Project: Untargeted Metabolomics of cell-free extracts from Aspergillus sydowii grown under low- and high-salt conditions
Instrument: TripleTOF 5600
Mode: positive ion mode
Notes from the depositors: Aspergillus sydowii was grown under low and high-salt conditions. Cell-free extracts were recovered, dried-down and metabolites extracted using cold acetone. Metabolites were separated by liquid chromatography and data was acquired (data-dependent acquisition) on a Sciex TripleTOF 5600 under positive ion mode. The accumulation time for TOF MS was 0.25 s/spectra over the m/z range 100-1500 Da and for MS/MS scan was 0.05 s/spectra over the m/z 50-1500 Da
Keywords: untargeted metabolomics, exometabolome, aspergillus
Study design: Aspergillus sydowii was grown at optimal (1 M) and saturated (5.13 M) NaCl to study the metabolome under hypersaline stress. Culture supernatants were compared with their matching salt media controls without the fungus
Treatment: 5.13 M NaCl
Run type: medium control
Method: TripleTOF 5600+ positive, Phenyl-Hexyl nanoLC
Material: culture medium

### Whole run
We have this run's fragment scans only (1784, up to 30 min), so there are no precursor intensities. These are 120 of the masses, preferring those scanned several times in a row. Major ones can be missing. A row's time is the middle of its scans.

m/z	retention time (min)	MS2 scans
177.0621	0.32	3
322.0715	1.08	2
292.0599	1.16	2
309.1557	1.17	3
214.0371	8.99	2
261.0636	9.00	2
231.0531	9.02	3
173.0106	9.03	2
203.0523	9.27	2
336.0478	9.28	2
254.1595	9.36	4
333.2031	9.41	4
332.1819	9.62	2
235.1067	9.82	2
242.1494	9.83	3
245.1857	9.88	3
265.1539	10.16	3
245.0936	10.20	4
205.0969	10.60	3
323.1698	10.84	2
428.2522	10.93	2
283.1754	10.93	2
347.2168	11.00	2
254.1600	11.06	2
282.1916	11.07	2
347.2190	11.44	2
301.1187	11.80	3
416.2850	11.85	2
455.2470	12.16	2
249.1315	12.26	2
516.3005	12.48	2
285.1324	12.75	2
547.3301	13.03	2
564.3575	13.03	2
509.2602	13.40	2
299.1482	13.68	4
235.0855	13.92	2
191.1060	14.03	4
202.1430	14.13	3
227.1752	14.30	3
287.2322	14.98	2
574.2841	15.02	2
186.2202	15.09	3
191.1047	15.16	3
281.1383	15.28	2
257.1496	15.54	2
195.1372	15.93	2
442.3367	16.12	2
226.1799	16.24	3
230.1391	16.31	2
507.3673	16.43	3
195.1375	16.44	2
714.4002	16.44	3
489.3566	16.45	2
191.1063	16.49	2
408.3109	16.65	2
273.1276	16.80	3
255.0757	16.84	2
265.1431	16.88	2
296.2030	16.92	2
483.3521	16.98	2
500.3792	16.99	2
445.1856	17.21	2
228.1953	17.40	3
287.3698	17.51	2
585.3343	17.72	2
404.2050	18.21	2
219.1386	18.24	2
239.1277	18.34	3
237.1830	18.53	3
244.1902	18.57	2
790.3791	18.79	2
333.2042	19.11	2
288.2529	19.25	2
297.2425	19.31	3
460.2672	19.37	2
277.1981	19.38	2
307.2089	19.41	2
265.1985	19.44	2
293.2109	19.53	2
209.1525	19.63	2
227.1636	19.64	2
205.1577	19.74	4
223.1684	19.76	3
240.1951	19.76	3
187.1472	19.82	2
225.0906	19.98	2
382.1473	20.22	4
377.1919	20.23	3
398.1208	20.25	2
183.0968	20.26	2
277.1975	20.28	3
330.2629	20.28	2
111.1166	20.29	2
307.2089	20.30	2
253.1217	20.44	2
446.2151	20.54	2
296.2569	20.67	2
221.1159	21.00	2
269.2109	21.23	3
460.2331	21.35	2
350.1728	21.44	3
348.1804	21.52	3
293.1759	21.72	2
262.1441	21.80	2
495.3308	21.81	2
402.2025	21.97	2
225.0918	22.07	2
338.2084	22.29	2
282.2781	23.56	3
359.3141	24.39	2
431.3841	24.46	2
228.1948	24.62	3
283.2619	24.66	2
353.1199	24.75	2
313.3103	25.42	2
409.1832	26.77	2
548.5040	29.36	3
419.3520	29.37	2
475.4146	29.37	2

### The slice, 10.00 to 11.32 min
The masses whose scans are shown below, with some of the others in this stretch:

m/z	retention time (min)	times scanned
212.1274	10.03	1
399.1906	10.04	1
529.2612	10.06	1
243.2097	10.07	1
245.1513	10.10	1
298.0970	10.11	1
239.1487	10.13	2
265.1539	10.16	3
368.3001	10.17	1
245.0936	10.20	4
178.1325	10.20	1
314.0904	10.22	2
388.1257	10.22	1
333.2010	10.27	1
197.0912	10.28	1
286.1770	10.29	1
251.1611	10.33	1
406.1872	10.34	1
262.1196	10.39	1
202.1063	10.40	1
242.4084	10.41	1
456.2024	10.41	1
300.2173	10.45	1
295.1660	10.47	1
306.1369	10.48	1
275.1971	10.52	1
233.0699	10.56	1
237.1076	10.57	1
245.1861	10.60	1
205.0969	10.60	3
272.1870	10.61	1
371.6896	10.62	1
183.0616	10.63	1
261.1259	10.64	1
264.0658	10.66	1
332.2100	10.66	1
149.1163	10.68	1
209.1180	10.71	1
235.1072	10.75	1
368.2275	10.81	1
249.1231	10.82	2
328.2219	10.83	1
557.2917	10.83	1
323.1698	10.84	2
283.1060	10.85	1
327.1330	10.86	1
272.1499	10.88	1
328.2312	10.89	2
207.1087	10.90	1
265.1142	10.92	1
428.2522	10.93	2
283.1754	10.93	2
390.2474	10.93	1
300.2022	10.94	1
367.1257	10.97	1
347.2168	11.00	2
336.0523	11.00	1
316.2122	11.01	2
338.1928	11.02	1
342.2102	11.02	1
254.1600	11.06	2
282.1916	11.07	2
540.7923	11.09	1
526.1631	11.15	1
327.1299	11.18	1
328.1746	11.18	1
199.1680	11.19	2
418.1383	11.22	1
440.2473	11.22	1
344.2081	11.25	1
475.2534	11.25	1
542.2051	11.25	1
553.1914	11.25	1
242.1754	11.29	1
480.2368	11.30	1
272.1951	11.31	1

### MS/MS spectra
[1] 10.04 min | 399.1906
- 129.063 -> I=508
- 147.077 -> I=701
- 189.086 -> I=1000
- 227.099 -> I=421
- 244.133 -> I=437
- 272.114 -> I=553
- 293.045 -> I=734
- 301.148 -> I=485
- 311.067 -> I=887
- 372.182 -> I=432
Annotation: Precursor loses HCN to 372.182. Peaks explained: 244.133 C15H18NO2+, 189.086 C7H13N2O4+, 147.077 C5H11N2O3+. Ion formula probably C22H27N2O5+. (p = 0.58)

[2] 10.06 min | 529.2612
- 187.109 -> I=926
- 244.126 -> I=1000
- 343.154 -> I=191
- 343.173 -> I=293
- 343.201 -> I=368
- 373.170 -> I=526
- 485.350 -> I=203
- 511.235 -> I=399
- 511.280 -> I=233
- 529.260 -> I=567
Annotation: Likely formula C22H36N6O9 ([M+H]+, ion C22H37N6O9+). (p = 0.89). Likely class: Polypeptides. This scan alone may not settle the call.
Chance of each structure for C22H36N6O9 [M+H]+: CC(NC(=O)C1CCCN1C(=O)CNC(=O)C(NC(=O)C(CCC(=O)O)NC(=O)CN)C(C)C)C(=O)O (in silico) (0.11) | other (0.89)

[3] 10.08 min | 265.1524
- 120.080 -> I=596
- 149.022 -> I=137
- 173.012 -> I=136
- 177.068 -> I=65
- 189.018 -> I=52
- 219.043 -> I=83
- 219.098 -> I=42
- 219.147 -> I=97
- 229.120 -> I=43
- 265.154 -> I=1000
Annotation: Precursor loses CH2O2 to 219.147. Tentatively Phenylalanylvaline, CC(C)C(NC(=O)C(N)Cc1ccccc1)C(=O)O or a related isomer (C14H20N2O3, [M+H]+). This scan alone may not settle the call. (p = 0.53).
Chance of each structure for C14H20N2O3 [M+H]+: Phenylalanylvaline, CC(C)C(NC(=O)C(N)Cc1ccccc1)C(=O)O (0.25) | other (0.75)

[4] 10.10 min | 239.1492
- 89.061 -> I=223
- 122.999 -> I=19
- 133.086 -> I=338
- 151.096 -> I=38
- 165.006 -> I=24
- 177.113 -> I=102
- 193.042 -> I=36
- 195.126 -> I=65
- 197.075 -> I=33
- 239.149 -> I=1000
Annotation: Ion formula probably C10H23O6+. Possibly formed in the source. (p = 0.68)

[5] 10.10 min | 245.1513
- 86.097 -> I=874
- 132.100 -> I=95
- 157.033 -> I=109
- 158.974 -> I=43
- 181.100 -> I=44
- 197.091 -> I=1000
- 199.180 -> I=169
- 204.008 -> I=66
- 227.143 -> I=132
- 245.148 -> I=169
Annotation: By mass alone: 86.097 C5H12N+. Commonly read as 86.097 (leucine or isoleucine immonium), though other structures fit. Candidate ion formulas, none certain: C11H21N2O4+, score 0.38.

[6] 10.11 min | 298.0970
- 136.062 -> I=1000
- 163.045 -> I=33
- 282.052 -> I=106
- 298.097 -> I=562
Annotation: Best structure, with high confidence: 5'-methylthioadenosine, CSCC1OC(n2cnc3c(N)ncnc32)C(O)C1O (C11H15N5O3S, [M+H]+). (p = 0.95). Likely class: 5'-deoxyribonucleosides.
Chance of each structure for C11H15N5O3S [M+H]+: 5'-methylthioadenosine, CSCC1OC(n2cnc3c(N)ncnc32)C(O)C1O (0.95) | other (0.05)

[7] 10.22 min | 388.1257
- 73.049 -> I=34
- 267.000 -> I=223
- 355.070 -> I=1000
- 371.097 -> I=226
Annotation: Reads as siloxane background ion. (p = 0.95)

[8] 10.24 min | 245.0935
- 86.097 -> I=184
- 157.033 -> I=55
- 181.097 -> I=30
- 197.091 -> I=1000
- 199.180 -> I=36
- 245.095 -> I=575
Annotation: Likely formula C10H16N2O3S ([M+H]+, ion C10H17N2O3S+). (p = 0.96). Likely class: Carboxylic acids and derivatives.
Chance of each structure for C10H16N2O3S [M+H]+: CSCCC1NC(=O)C2CC(O)CN2C1=O (0.43) | CSCCC1N=C(O)C2CCC(O)N2C1=O (in silico) (0.06) | CSCCC1NC(=O)C2C(O)CCN2C1=O (in silico) (0.03) | other (0.48)

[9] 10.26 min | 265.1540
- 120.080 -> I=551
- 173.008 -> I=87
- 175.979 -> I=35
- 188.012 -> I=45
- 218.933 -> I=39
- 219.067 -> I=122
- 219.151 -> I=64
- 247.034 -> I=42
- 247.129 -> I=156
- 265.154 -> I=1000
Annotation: Likely formula C14H20N2O3 ([M+H]+, ion C14H21N2O3+). This scan alone may not settle the call. (p = 0.87).
Chance of each structure for C14H20N2O3 [M+H]+: Phenylalanylvaline, CC(C)C(NC(=O)C(N)Cc1ccccc1)C(=O)O (0.16) | other (0.84)

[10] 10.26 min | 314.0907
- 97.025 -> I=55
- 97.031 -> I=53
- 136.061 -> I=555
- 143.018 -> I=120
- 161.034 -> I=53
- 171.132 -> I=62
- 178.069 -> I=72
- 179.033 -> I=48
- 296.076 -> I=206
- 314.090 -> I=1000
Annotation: [M+H]+ of C11H15N5O4S; best candidate, uncertain: 5'-Deoxy-5'-(methylsulfinyl)adenosine, C[S+]([O-])CC1OC(n2cnc3c(N)ncnc32)C(O)C1O. (p = 0.67). Likely class: 5'-deoxyribonucleosides. This scan alone may not settle the call.
Chance of each structure for C11H15N5O4S [M+H]+: 5'-Deoxy-5'-(methylsulfinyl)adenosine, C[S+]([O-])CC1OC(n2cnc3c(N)ncnc32)C(O)C1O (0.67) | other (0.33)

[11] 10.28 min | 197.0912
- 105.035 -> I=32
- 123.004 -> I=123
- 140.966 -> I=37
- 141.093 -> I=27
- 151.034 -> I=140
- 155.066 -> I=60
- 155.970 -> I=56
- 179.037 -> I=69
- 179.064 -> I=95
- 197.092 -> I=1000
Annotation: Ion formula probably C9H13N2O3+. Possibly formed in the source.

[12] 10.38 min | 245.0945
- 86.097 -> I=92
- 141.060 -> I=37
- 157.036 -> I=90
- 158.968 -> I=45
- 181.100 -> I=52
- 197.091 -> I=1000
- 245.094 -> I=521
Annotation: Precursor loses CH4S to 197.091. Likely formula C10H16N2O3S ([M+H]+, ion C10H17N2O3S+). (p = 0.88). Likely class: Carboxylic acids and derivatives. This scan alone may not settle the call.
Chance of each structure for C10H16N2O3S [M+H]+: CSCCC1NC(=O)C2CC(O)CN2C1=O (0.35) | CSCCC1N=C(O)C2CCC(O)N2C1=O (in silico) (0.05) | CSCCC1NC(=O)C2C(O)CCN2C1=O (in silico) (0.03) | other (0.57)

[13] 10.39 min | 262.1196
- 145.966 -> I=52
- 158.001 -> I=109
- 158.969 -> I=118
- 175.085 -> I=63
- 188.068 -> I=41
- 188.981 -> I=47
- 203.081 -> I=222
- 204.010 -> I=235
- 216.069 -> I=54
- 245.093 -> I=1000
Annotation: Precursor loses NH3 to 245.093. Candidate ion formulas, none certain: C13H16N3O3+, score 0.79. The first would be C13H15N3O3 as [M+H]+.

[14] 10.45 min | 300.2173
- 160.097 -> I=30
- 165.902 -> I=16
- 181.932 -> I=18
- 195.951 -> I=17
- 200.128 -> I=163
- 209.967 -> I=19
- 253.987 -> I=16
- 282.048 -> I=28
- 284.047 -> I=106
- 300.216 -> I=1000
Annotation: Ion formula probably C16H30NO4+. (p = 0.57)

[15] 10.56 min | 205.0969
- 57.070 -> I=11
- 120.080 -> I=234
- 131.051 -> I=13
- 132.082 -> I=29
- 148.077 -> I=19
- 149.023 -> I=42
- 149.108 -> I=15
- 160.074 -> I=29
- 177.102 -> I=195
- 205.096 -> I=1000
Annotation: Precursor loses CO to 177.102. Likely formula C11H12N2O2 ([M+H]+, ion C11H13N2O2+). (p = 0.85). Likely class: Carboxylic acids and derivatives.
Chance of each structure for C11H12N2O2 [M+H]+: O=C1CNC(=O)C(Cc2ccccc2)N1 (0.08) | N-(2-oxo-4-phenylpyrrolidin-3-yl)formamide, O=CNC1C(=O)NCC1c1ccccc1 (0.03) | other (0.89)

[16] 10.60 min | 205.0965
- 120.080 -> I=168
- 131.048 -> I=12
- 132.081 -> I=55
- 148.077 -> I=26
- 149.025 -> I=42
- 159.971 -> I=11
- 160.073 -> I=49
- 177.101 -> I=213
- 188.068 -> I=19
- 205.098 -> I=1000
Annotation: Peaks explained: 177.101 C10H13N2O+, 148.077 C9H10NO+, 132.081 C9H10N+, 120.080 C8H10N+. Likely formula C11H12N2O2 ([M+H]+, ion C11H13N2O2+). (p = 0.85). Likely class: Carboxylic acids and derivatives.
Chance of each structure for C11H12N2O2 [M+H]+: O=C1CNC(=O)C(Cc2ccccc2)N1 (0.08) | N-(2-oxo-4-phenylpyrrolidin-3-yl)formamide, O=CNC1C(=O)NCC1c1ccccc1 (0.03) | other (0.89)

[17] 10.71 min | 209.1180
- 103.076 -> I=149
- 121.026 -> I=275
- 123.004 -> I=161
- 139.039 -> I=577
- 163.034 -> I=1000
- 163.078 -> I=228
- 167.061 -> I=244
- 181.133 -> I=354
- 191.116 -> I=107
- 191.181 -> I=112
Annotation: No confident match or formula.

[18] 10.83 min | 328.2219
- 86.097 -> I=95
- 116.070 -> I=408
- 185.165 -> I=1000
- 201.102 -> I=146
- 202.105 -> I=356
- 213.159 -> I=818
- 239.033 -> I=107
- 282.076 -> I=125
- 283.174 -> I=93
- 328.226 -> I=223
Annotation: Assigned product ions: 213.159 C11H21N2O2+, 185.165 C10H21N2O+. Likely formula C16H29N3O4 ([M+H]+, ion C16H30N3O4+). (p = 0.99)

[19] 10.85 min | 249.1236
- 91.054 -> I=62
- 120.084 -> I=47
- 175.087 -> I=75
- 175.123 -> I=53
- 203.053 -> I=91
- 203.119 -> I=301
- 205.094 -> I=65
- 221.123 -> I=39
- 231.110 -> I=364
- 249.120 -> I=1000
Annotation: Likely calcium adduct ion: CaC9H23NO4+. (p = 0.50)

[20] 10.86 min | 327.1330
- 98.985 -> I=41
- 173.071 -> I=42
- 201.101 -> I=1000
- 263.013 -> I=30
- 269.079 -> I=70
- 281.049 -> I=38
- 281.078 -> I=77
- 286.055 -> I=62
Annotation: Ion formula probably C18H19N2O4+. The call may need more than this one scan. (p = 0.67)

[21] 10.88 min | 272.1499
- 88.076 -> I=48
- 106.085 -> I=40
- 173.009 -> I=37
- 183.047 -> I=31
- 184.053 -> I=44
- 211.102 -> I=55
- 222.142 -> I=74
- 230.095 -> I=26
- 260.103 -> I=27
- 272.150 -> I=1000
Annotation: By mass alone: 106.085 C4H12NO2+, 88.076 C4H10NO+.

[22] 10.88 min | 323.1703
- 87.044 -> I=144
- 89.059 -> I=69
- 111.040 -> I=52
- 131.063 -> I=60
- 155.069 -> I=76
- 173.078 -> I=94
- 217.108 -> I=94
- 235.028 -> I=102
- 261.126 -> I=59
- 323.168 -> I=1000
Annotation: Ion formula probably C14H27O8+. The call may need more than this one scan.

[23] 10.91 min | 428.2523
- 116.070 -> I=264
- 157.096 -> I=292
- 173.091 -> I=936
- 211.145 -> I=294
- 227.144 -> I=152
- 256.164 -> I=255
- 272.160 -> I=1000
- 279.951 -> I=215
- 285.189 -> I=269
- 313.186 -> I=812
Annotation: Likely formula C19H33N5O6 ([M+H]+, ion C19H34N5O6+). (p = 0.93). Likely class: Polypeptides.
Chance of each structure for C19H33N5O6 [M+H]+: CC(C)C(N)C(=O)NCC(=O)NC(C(=O)NCC(=O)N1CCCC1C(=O)O)C(C)C (in silico) (0.10) | other (0.90)

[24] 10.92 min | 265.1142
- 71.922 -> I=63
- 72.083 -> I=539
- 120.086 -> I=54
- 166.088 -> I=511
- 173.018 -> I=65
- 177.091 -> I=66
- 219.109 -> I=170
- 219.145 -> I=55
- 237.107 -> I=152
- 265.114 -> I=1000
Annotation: Precursor loses CH2O2 to 219.109. Composition C11H18N2NaO4+; not identified further. Another ion of the same compound would help confirm this.

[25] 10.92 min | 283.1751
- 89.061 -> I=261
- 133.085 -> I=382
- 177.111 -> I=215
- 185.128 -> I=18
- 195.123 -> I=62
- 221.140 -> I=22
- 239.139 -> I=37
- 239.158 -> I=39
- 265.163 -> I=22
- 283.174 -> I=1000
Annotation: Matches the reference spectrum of Hexaethylene glycol. Formula C12H26O7, ion [M+H]+, structure OCCOCCOCCOCCOCCOCCO. Regioisomers cannot be ruled out by MS2.

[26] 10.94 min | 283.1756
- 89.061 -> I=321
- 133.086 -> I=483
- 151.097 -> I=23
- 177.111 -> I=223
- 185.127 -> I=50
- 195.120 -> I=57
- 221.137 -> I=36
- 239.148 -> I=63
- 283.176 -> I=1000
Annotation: [M+H]+, C12H26O7, OCCOCCOCCOCCOCCOCCO, Hexaethylene glycol [level 2]

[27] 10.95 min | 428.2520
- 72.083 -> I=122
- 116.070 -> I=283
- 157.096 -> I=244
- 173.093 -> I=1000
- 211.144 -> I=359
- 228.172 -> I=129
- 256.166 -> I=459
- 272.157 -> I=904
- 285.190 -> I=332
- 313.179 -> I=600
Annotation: By mass alone: 116.070 C5H10NO2+.

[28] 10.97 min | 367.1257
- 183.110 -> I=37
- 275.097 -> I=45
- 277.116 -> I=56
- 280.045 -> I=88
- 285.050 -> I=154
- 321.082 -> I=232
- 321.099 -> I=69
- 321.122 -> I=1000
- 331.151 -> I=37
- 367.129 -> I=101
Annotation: Precursor loses CH2O2 to 321.122, C2H6O to 321.082. Candidate ion formulas, none certain: C18H18F3N2O3+, score 0.35; C15H19N4O7+, score 0.11.

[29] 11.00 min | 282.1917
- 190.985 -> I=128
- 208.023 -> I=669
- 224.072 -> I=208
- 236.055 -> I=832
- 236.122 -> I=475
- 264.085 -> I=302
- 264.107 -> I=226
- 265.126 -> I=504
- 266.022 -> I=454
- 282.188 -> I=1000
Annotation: Composition C12H28NO6+; not identified further. Another ion of the same compound would help confirm this.

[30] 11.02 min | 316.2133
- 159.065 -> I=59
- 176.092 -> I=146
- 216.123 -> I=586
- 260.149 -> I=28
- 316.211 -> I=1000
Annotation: [M+H]+ of C16H29NO5; best candidate, uncertain: COC(=O)CCC(=O)OCCN1C(C)(C)CC(O)CC1(C)C. (p = 0.64).
Chance of each structure for C16H29NO5 [M+H]+: COC(=O)CCC(=O)OCCN1C(C)(C)CC(O)CC1(C)C (0.64) | C=C(CC(=O)OC)OOCCN1C(C)(C)CC(O)CC1(C)C (0.06) | COC(=O)CCC(=O)OCCN1C(C)(C)CCC(O)C1(C)C (0.03) | other (0.27)

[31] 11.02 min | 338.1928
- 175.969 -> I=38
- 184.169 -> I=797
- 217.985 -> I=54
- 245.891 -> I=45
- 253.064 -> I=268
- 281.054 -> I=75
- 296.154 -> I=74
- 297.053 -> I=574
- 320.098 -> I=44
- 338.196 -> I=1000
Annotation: Elutes with scan 30, and the two masses fit one molecule, C16H29NO5, as [M+H]+ there and [M+Na]+ here. That would make the ion C16H29NNaO5+.

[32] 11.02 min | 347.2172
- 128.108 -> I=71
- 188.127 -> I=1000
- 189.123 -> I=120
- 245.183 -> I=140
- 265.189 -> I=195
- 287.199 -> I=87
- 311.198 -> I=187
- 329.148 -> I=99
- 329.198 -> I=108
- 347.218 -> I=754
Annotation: Likely formula C16H30N2O6 ([M+H]+, ion C16H31N2O6+). (p = 0.96) Likely class: Carboxylic acids and derivatives.

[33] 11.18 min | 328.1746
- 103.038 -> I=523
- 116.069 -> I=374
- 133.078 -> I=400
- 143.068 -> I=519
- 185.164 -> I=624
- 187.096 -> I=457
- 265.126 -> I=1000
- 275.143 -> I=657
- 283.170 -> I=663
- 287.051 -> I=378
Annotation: By mass alone: 103.038 C4H7O3+.

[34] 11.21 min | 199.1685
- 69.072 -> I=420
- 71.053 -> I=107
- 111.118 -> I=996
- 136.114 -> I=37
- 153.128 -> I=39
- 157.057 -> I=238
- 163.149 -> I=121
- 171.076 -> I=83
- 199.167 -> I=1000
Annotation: Composition C12H23O2+; not identified further. This scan alone may not settle the call. (p = 0.91)

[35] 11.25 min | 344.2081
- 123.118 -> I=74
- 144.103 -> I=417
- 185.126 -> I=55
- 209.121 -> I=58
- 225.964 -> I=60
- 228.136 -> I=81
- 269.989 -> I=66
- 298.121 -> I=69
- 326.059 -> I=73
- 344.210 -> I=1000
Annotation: By mass alone: 123.118 C9H15+. Candidate ion formulas, none certain: C17H30NO6+, score 0.10.

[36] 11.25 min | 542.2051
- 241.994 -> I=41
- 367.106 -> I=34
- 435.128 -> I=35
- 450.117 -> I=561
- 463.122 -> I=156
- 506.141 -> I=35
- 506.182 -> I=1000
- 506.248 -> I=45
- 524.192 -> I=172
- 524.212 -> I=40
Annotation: Precursor loses H2O to 524.192, 2 H2O to 506.182.

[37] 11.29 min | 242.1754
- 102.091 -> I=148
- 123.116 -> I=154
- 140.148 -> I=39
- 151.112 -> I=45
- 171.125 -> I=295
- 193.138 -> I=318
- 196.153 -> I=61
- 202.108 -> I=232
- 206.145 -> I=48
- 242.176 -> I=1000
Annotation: Precursor loses C3H9NO2 to 151.112.

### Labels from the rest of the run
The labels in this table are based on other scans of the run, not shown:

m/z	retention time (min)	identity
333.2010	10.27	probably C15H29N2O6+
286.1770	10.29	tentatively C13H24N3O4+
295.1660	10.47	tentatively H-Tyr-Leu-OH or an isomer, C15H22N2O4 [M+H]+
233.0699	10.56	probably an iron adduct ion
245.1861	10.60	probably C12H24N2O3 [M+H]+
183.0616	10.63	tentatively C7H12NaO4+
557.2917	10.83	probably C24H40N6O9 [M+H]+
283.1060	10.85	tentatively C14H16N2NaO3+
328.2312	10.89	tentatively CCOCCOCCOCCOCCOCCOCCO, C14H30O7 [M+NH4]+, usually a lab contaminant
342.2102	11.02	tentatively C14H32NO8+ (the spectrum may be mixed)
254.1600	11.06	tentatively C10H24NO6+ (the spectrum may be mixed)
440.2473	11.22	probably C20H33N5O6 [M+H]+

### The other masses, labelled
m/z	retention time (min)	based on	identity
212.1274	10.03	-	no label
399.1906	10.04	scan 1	tentatively C22H27N2O5+
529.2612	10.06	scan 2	probably C22H36N6O9 [M+H]+
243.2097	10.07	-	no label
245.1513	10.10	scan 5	no label
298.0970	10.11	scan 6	5'-methylthioadenosine, C11H15N5O3S [M+H]+
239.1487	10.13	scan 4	tentatively C10H23O6+, in a PEG-type series, so probably a contaminant
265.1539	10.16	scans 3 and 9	tentatively Phenylalanylvaline or an isomer, C14H20N2O3 [M+H]+
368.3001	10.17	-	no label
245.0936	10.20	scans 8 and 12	probably C10H16N2O3S [M+H]+
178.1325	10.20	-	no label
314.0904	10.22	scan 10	tentatively 5'-Deoxy-5'-(methylsulfinyl)adenosine, C11H15N5O4S [M+H]+
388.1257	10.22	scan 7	probably a siloxane background ion
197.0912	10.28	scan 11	tentatively C9H13N2O3+
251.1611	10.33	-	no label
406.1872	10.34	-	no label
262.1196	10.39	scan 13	no label
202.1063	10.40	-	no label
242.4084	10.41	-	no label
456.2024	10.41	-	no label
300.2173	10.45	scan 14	tentatively C16H30NO4+
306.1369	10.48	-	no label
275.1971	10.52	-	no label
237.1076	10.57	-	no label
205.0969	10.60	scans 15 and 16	probably C11H12N2O2 [M+H]+
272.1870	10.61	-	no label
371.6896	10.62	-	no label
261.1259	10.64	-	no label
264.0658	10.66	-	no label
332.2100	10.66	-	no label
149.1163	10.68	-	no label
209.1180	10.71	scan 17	no label
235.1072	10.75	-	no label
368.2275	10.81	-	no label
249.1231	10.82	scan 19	probably a calcium adduct ion
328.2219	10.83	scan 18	probably C16H29N3O4 [M+H]+
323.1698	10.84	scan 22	tentatively C14H27O8+, in a PEG-type series, so probably a contaminant
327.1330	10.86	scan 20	tentatively C18H19N2O4+
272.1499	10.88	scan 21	no label
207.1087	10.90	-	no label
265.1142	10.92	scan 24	probably C11H18N2NaO4+
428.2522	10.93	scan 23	probably C19H33N5O6 [M+H]+
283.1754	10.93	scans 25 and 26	putatively Hexaethylene glycol, C12H26O7 [M+H]+, usually a lab contaminant
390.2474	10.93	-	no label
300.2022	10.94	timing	probably [M+NH4]+ of the molecule that gives 283.1754 (putatively Hexaethylene glycol), usually a lab contaminant
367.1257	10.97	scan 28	no label
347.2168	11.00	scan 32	probably C16H30N2O6 [M+H]+
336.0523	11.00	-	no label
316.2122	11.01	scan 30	tentatively COC(=O)CCC(=O)OCCN1C(C)(C)CC(O)CC1(C)C, C16H29NO5 [M+H]+, usually a lab contaminant
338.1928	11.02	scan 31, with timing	probably [M+Na]+ of the molecule that gives 316.2122 (tentatively COC(=O)CCC(=O)OCCN1C(C)(C)CC(O)CC1(C)C), usually a lab contaminant
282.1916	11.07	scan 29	probably C12H28NO6+
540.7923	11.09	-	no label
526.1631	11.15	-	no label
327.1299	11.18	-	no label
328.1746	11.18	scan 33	no label
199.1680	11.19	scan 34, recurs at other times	probably C12H23O2+ (perhaps background, or a peak's tail)
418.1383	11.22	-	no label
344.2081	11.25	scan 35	no label
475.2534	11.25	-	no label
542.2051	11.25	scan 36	no label
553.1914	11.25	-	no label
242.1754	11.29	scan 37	no label
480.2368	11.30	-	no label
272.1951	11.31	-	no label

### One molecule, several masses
- At 10.93 min, 2 masses probably come from one molecule, putatively Hexaethylene glycol (C12H26O7), usually a lab contaminant: 283.1754 [M+H]+ and 300.2022 [M+NH4]+.
- At 11.01 min, 2 masses probably come from one molecule, tentatively COC(=O)CCC(=O)OCCN1C(C)(C)CC(O)CC1(C)C (C16H29NO5), usually a lab contaminant: 316.2122 [M+H]+ and 338.1928 [M+Na]+.